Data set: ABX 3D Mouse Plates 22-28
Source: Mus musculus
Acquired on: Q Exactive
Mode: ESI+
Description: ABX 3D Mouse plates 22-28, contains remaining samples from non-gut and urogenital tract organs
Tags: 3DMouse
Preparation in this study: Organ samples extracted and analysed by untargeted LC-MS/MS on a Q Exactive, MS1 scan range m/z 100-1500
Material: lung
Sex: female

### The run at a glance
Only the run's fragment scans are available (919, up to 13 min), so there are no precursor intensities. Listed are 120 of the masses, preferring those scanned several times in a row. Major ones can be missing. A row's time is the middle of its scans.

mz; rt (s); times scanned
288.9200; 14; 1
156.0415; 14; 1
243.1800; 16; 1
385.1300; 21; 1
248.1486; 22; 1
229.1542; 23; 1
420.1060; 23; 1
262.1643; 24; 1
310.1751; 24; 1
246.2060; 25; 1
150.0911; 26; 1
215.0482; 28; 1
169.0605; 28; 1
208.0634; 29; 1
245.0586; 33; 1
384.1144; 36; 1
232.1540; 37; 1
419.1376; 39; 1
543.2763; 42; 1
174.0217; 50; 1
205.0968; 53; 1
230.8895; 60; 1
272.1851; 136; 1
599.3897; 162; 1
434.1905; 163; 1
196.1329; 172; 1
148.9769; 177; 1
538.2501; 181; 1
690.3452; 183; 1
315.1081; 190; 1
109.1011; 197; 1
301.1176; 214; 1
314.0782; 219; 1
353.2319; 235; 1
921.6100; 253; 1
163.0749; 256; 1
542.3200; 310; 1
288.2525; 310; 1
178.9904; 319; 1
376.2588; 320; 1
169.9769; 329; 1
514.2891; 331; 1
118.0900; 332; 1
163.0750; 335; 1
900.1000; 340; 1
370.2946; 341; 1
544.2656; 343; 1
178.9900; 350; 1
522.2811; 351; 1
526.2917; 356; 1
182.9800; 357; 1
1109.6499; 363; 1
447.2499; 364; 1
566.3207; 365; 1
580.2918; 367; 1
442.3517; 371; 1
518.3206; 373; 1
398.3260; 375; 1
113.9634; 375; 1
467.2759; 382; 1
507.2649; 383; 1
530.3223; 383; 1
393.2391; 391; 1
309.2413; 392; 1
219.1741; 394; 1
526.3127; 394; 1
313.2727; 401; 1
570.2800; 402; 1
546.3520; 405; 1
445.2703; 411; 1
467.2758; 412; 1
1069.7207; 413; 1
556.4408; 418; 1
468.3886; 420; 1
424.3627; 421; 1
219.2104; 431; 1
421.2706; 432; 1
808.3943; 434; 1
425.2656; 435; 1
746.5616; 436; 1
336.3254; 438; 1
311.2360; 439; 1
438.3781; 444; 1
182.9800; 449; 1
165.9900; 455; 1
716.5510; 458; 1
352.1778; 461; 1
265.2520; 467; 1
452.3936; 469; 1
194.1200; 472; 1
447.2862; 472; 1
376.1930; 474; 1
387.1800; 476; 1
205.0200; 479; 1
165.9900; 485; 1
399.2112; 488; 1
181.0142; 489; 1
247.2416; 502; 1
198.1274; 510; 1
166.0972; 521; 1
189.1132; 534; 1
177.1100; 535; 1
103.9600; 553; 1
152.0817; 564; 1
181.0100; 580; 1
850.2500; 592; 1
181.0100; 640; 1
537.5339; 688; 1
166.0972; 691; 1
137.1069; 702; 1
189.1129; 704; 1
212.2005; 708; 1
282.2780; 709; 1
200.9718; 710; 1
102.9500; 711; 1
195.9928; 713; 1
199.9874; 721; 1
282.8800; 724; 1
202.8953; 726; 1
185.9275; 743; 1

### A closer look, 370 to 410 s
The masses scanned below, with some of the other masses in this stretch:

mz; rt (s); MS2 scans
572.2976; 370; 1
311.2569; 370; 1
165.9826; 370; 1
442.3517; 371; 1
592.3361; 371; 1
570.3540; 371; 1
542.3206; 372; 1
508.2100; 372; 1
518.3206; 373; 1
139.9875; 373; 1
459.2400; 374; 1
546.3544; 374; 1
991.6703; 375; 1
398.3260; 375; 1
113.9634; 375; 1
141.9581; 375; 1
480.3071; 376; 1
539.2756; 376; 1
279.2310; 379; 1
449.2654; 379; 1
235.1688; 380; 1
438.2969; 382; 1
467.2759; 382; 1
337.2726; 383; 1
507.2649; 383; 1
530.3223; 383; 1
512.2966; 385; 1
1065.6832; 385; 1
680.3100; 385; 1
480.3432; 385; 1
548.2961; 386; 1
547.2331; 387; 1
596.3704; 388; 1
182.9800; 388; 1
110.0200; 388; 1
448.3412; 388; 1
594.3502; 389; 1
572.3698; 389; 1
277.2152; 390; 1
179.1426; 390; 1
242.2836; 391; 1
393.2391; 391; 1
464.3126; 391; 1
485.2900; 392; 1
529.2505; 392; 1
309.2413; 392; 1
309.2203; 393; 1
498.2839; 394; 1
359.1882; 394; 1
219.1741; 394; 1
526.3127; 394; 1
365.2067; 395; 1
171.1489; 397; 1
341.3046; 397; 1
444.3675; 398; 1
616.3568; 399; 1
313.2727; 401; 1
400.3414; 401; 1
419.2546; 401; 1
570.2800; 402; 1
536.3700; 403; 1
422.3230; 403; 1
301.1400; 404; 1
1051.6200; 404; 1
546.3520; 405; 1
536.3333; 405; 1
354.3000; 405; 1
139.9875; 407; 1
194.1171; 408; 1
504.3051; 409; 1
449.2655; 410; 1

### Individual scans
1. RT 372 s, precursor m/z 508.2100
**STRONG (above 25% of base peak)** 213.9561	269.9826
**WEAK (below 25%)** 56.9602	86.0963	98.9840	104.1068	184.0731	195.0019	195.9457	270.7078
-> Formula candidates: C18H35N3NaO12+, score 0.39. By mass alone: 104.1068 C5H14NO+, 86.0963 C5H12N+. Often a marker: 104.1068 (choline); isomers are possible.

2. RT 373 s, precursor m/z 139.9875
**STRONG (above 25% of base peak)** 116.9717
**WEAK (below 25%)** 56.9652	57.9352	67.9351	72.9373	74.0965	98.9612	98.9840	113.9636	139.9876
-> Likely inorganic or metal-containing ion. Confidence 0.80.

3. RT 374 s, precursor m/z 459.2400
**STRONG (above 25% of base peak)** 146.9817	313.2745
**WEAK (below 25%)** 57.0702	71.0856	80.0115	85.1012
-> By mass alone: 71.0856 C5H11+, 57.0702 C4H9+.

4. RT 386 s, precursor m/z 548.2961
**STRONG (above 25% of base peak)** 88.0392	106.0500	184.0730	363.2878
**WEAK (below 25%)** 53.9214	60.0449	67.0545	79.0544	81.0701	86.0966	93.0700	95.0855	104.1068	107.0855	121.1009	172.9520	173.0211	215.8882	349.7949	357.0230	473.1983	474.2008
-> Tentatively the lipid LPS 20:3 (C26H46NO9P, [M+H]+). Confidence 0.65.
Peak assignments:
  m/z 474.2008 C22H35O9P+•
  m/z 363.2878 C23H39O3+
  m/z 184.0730 C5H15NO4P+
  m/z 173.0211 C3H10O6P+
  m/z 121.1009 C9H13+
  m/z 107.0855 C8H11+
  m/z 106.0500 C3H8NO3+
  m/z 104.1068 C5H14NO+
  m/z 95.0855 C7H11+
  m/z 93.0700 C7H9+
  m/z 88.0392 C3H6NO2+
  m/z 86.0966 C5H12N+
  m/z 81.0701 C6H9+
  m/z 79.0544 C6H7+
  m/z 67.0545 C5H7+
  m/z 60.0449 C2H6NO+

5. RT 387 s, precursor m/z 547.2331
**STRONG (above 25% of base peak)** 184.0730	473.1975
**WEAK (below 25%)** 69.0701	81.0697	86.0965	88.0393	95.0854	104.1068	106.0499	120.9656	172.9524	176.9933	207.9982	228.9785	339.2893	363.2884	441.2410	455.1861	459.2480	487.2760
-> By mass alone: 106.0499 C3H8NO3+, 104.1068 C5H14NO+, 95.0854 C7H11+, 88.0393 C3H6NO2+, 86.0965 C5H12N+. Often a marker: 104.1068 (choline); isomers are possible.

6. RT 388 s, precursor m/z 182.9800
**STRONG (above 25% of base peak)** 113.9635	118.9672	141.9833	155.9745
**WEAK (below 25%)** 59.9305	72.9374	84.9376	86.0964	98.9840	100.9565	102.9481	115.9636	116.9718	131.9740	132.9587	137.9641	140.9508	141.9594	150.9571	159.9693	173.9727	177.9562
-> Likely inorganic or metal-containing ion. Confidence 0.80.

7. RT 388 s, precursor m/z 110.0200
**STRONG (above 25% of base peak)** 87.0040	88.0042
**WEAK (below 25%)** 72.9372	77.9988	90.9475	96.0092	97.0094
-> Likely inorganic or metal-containing ion. Confidence 0.91.

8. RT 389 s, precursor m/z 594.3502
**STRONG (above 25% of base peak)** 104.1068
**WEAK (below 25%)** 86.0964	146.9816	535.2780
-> Tentatively the lipid LPC 22:4 (C30H54NO7P, [M+Na]+). Confidence 0.62.
Peak assignments:
  m/z 535.2780 C27H45NaO7P+ (loss of C3H9N)
  m/z 146.9816 C2H5NaO4P+
  m/z 104.1068 C5H14NO+
  m/z 86.0964 C5H12N+

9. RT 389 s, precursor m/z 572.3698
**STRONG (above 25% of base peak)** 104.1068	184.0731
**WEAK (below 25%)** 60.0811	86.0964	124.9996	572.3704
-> Elutes with scan 8, and together they fit one molecule, C30H54NO7P, as [M+Na]+ there and [M+H]+ here. lysophosphatidylcholine; LPC 22:4; C30H54NO7P; [M+H]+. Double-bond position and branching are not determined.
Peak assignments:
  m/z 572.3704 C30H55NO7P+ precursor
  m/z 184.0731 C5H15NO4P+
  m/z 124.9996 C2H6O4P+
  m/z 104.1068 C5H14NO+
  m/z 86.0964 C5H12N+
  m/z 60.0811 C3H10N+

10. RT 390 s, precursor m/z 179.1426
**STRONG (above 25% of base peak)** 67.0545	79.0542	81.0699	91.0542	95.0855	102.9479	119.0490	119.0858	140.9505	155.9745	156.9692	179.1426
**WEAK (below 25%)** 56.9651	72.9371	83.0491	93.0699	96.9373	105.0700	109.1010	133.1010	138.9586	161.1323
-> The ion is C12H19O+. Confidence 1.00.
Peak assignments:
  m/z 179.1426 C12H19O+ precursor
  m/z 161.1323 C12H17+ (loss of H2O)
  m/z 133.1010 C10H13+ (loss of C2H6O)
  m/z 119.0858 C9H11+ (loss of C3H8O)
  m/z 109.1010 C8H13+ (loss of C4H6O)
  m/z 105.0700 C8H9+ (loss of C4H10O)
  m/z 95.0855 C7H11+ (loss of C5H8O)
  m/z 93.0699 C7H9+ (loss of C5H10O)
  m/z 91.0542 C7H7+ (loss of C5H12O)
  m/z 83.0491 C5H7O+ (loss of C7H12)
  m/z 81.0699 C6H9+ (loss of C6H10O)
  m/z 79.0542 C6H7+
  m/z 67.0545 C5H7+

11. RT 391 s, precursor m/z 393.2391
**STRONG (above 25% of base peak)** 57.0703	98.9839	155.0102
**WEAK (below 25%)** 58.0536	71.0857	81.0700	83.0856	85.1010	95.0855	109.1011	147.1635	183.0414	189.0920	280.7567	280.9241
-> Best ion formula, uncertain: C19H38O6P+. Confidence 0.84.
Candidates for C19H37O6P [M+H]+, with the chance of each:
  CPA(16:0/0:0), CCCCCCCCCCCCCCCC(=O)OCC1COP(=O)(O)O1 0.14
  not listed 0.86
Peak assignments:
  m/z 183.0414 C5H12O5P+
  m/z 155.0102 C3H8O5P+
  m/z 109.1011 C8H13+
  m/z 98.9839 H4O4P+
  m/z 95.0855 C7H11+
  m/z 85.1010 C6H13+
  m/z 81.0700 C6H9+
  m/z 71.0857 C5H11+
  m/z 57.0703 C4H9+

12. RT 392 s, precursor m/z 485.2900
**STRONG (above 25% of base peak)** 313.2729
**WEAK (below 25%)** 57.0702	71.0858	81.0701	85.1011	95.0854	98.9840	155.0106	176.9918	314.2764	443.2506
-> By mass alone: 85.1011 C6H13+, 71.0858 C5H11+, 57.0702 C4H9+.

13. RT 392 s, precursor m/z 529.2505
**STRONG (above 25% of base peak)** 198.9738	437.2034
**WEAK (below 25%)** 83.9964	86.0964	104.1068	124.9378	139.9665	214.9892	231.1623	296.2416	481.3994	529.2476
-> By mass alone: 104.1068 C5H14NO+, 86.0964 C5H12N+.

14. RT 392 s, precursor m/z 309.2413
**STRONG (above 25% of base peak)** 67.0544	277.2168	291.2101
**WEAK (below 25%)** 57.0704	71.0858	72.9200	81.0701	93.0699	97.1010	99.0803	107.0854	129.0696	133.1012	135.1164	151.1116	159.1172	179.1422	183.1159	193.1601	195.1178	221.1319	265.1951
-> Best ion formula, uncertain: C19H33O3+. Confidence 0.79.
Peak assignments:
  m/z 277.2168 C18H29O2+ (loss of CH4O)
  m/z 179.1422 C12H19O+
  m/z 159.1172 C12H15+
  m/z 151.1116 C10H15O+
  m/z 135.1164 C10H15+
  m/z 133.1012 C10H13+
  m/z 129.0696 C10H9+
  m/z 107.0854 C8H11+
  m/z 99.0803 C6H11O+
  m/z 97.1010 C7H13+
  m/z 93.0699 C7H9+
  m/z 81.0701 C6H9+
  m/z 71.0858 C5H11+
  m/z 67.0544 C5H7+
  m/z 57.0704 C4H9+

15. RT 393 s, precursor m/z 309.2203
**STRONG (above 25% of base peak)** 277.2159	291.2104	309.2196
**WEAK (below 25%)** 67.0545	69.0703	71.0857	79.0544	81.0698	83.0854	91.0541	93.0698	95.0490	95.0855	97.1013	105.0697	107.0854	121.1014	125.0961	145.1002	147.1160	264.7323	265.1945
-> Best ion formula, uncertain: C22H29O+. This scan alone may not settle the call. Confidence 0.86.
Peak assignments:
  m/z 309.2196 C22H29O+ precursor
  m/z 291.2104 C22H27+ (loss of H2O)
  m/z 265.1945 C20H25+ (loss of C2H4O)
  m/z 147.1160 C11H15+
  m/z 145.1002 C11H13+
  m/z 125.0961 C8H13O+
  m/z 121.1014 C9H13+
  m/z 107.0854 C8H11+
  m/z 105.0697 C8H9+
  m/z 97.1013 C7H13+
  m/z 95.0855 C7H11+
  m/z 95.0490 C6H7O+
  m/z 93.0698 C7H9+
  m/z 91.0541 C7H7+
  m/z 83.0854 C6H11+
  m/z 81.0698 C6H9+
  m/z 79.0544 C6H7+
  m/z 71.0857 C5H11+
  m/z 69.0703 C5H9+
  m/z 67.0545 C5H7+

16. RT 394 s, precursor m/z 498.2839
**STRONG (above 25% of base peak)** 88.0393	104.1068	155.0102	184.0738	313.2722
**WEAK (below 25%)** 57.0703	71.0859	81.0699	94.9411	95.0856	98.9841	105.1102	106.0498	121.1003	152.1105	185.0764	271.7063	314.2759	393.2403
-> Tentatively the lipid LPS 16:0 (C22H44NO9P, [M+H]+). Confidence 0.58.
Peak assignments:
  m/z 393.2403 C19H38O6P+
  m/z 313.2722 C19H37O3+
  m/z 184.0738 C5H15NO4P+
  m/z 155.0102 C3H8O5P+
  m/z 121.1003 C9H13+
  m/z 106.0498 C3H8NO3+
  m/z 104.1068 C5H14NO+
  m/z 98.9841 H4O4P+
  m/z 95.0856 C7H11+
  m/z 88.0393 C3H6NO2+
  m/z 81.0699 C6H9+
  m/z 71.0859 C5H11+
  m/z 57.0703 C4H9+

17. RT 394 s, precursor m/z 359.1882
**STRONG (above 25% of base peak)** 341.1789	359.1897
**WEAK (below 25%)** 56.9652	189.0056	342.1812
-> Formula candidates: C18H31O5S+, score 0.40. Mass differences fit H2O to 341.1789.

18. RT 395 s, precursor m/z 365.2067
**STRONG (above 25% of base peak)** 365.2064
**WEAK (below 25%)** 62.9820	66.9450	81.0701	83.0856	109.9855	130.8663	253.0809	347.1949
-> Best ion formula, uncertain: C22H30NaO3+. This scan alone may not settle the call.

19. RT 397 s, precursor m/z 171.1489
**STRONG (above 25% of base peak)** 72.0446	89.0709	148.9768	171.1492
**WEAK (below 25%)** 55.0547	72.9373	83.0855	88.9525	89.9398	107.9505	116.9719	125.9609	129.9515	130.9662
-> [M+H]+ of C9H18N2O; best candidate, uncertain: 3-Cyclohexyl-1,1-dimethylurea, CN(C)C(=O)NC1CCCCC1. Confidence 0.59.
Candidates for C9H18N2O [M+H]+, with the chance of each:
  3-Cyclohexyl-1,1-dimethylurea, CN(C)C(=O)NC1CCCCC1 0.59
  not listed 0.41
Peak assignments:
  m/z 171.1492 C9H19N2O+ precursor
  m/z 89.0709 C3H9N2O+ (loss of C6H10)
  m/z 83.0855 C6H11+ (loss of C3H8N2O)
  m/z 72.0446 C3H6NO+ (loss of C6H13N)
  m/z 55.0547 C4H7+

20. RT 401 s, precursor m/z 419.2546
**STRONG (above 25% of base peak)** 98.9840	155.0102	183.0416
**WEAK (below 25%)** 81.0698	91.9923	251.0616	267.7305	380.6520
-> Formula candidates: C21H40O6P+, score 0.61; C26H36NaO3+, score 0.14. If right, neutral C21H39O6P, [M+H]+. Under C21H40O6P+: peaks explained: 183.0416 C5H12O5P+, 155.0102 C3H8O5P+, 98.9840 H4O4P+.

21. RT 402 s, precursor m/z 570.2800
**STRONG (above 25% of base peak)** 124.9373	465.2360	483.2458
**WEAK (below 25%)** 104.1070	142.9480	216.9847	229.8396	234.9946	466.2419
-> Best ion formula, uncertain: C28H45NO9P+. This scan alone may not settle the call.

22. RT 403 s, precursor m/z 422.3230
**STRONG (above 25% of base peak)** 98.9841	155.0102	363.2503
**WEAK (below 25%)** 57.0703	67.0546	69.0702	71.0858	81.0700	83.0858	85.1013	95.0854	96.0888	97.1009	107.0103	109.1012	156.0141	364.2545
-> Ion C23H45NNaO4+, likely [M+Na]+ of C23H45NO4; structure open. Confidence 0.88.
Peak assignments:
  m/z 363.2503 C20H36NaO4+ (loss of C3H9N)
  m/z 109.1012 C8H13+
  m/z 107.0103 C4H4NaO2+
  m/z 97.1009 C7H13+
  m/z 95.0854 C7H11+
  m/z 85.1013 C6H13+
  m/z 83.0858 C6H11+
  m/z 81.0700 C6H9+
  m/z 71.0858 C5H11+
  m/z 69.0702 C5H9+
  m/z 67.0546 C5H7+
  m/z 57.0703 C4H9+

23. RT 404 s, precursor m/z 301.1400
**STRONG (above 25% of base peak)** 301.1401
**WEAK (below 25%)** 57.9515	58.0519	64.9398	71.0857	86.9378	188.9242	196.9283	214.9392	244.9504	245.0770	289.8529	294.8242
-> Best ion formula, uncertain: C16H22NaO4+. This scan alone may not settle the call.

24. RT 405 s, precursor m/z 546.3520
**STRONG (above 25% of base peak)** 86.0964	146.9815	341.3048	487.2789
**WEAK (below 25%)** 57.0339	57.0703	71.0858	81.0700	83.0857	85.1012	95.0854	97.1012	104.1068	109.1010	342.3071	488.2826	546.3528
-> Ion C26H54NNaO7P+, likely [M+Na]+ of C26H54NO7P; structure open. Confidence 1.00.
Peak assignments:
  m/z 546.3528 C26H54NNaO7P+ precursor
  m/z 487.2789 C23H45NaO7P+ (loss of C3H9N)
  m/z 341.3048 C21H41O3+
  m/z 146.9815 C2H5NaO4P+
  m/z 104.1068 C5H14NO+
  m/z 97.1012 C7H13+
  m/z 95.0854 C7H11+
  m/z 86.0964 C5H12N+
  m/z 85.1012 C6H13+
  m/z 81.0700 C6H9+
  m/z 71.0858 C5H11+
  m/z 57.0703 C4H9+

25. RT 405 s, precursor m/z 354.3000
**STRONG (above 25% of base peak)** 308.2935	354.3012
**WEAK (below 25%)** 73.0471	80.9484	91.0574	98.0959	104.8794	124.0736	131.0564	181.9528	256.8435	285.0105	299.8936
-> The ion is C21H40NO3+.

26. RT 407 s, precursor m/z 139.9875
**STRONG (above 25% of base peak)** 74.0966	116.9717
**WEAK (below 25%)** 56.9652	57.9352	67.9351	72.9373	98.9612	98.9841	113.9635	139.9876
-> Likely inorganic or metal-containing ion. Confidence 0.80.

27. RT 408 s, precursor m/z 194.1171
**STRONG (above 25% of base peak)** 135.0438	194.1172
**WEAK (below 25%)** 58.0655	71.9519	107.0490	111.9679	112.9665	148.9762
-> [M]+ of C11H16NO2; best candidate, uncertain: (4-carboxyphenyl)methyl-trimethylazanium, C[N+](C)(C)Cc1ccc(C(=O)O)cc1. Confidence 0.58.
Candidates for C11H16NO2 [M]+, with the chance of each:
  (4-carboxyphenyl)methyl-trimethylazanium, C[N+](C)(C)Cc1ccc(C(=O)O)cc1 0.58
  (3-carboxyphenyl)methyl-trimethylazanium, C[N+](C)(C)Cc1cccc(C(=O)O)c1 0.06
  not listed 0.36
Peak assignments:
  m/z 194.1172 C11H16NO2+ precursor
  m/z 135.0438 C8H7O2+ (loss of C3H9N)
  m/z 107.0490 C7H7O+ (loss of C4H9NO)
  m/z 58.0655 C3H8N+

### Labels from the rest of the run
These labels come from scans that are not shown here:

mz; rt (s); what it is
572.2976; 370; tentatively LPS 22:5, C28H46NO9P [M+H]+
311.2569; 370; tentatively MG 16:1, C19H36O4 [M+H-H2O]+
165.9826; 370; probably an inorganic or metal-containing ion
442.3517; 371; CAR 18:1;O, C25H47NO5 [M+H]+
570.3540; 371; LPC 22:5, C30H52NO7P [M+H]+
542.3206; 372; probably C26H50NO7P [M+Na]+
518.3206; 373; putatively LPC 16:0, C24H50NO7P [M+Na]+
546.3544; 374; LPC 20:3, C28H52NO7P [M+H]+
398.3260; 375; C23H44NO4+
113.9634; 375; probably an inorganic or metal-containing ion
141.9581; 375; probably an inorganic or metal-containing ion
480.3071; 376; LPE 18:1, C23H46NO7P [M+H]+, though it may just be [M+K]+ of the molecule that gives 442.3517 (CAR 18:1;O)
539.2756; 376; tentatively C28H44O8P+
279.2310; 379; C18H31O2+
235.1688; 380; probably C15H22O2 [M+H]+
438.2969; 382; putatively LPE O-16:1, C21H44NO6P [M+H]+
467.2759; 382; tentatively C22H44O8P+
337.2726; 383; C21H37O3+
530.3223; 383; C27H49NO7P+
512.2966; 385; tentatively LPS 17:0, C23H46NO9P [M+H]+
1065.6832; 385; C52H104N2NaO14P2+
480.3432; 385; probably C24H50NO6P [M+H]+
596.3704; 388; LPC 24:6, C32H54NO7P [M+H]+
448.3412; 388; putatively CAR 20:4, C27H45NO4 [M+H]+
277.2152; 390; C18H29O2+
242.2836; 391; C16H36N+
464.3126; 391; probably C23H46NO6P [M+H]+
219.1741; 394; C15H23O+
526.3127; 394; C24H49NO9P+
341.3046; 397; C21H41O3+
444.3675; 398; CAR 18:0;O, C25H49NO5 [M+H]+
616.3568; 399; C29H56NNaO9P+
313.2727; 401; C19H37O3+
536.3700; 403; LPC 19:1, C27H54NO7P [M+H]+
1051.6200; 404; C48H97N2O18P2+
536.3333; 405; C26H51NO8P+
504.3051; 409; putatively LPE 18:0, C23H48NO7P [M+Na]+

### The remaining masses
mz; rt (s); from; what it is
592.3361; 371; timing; probably [M+Na]+ of the molecule that gives 570.3540 (LPC 22:5)
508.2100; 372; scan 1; no label
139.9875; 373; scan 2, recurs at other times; probably an inorganic or metal-containing ion (perhaps background, or a peak's tail)
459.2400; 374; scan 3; no label
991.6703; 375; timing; probably [2M+H]+ of the molecule that gives 518.3206 (putatively LPC 16:0)
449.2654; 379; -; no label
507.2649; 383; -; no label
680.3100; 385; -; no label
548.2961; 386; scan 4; tentatively LPS 20:3, C26H46NO9P [M+H]+
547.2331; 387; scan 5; no label
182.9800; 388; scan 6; probably an inorganic or metal-containing ion
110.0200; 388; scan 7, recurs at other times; probably an inorganic or metal-containing ion (perhaps background, or a peak's tail)
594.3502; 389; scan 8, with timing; probably [M+Na]+ of the molecule that gives 572.3698 (LPC 22:4)
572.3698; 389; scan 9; LPC 22:4, C30H54NO7P [M+H]+
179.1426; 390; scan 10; C12H19O+
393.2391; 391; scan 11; tentatively C19H38O6P+
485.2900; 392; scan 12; no label
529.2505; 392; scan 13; no label
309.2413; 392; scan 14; tentatively C19H33O3+
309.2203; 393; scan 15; tentatively C22H29O+
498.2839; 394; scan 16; tentatively LPS 16:0, C22H44NO9P [M+H]+
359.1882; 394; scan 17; no label
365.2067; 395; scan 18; tentatively C22H30NaO3+
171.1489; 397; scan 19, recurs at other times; tentatively 3-Cyclohexyl-1,1-dimethylurea, C9H18N2O [M+H]+ (perhaps background, or a peak's tail)
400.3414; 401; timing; probably [M+H]+ of the molecule that gives 422.3230 (C23H45NO4)
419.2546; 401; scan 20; no label
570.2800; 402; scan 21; tentatively C28H45NO9P+
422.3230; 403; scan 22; probably C23H45NO4 [M+Na]+
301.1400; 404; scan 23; tentatively C16H22NaO4+
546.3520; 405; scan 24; probably C26H54NO7P [M+Na]+
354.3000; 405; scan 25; probably C21H40NO3+
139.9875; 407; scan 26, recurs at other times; probably an inorganic or metal-containing ion (perhaps background, or a peak's tail)
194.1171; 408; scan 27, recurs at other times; tentatively (4-carboxyphenyl)methyl-trimethylazanium, C11H16NO2 [M]+, usually a lab contaminant (perhaps background, or a peak's tail)
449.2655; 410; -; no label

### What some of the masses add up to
- At 371 s, 2 masses probably come from one molecule, LPC 22:5 (C30H52NO7P): 570.3540 [M+H]+ and 592.3361 [M+Na]+.
- At 373 s, 2 masses probably come from one molecule, putatively LPC 16:0 (C24H50NO7P): 518.3206 [M+Na]+ and 991.6703 [2M+H]+.
- At 389 s, 2 masses probably come from one molecule, LPC 22:4 (C30H54NO7P): 572.3698 [M+H]+ and 594.3502 [M+Na]+.
- At 403 s, 2 masses probably come from one molecule, C23H45NO4: 422.3230 [M+Na]+ and 400.3414 [M+H]+.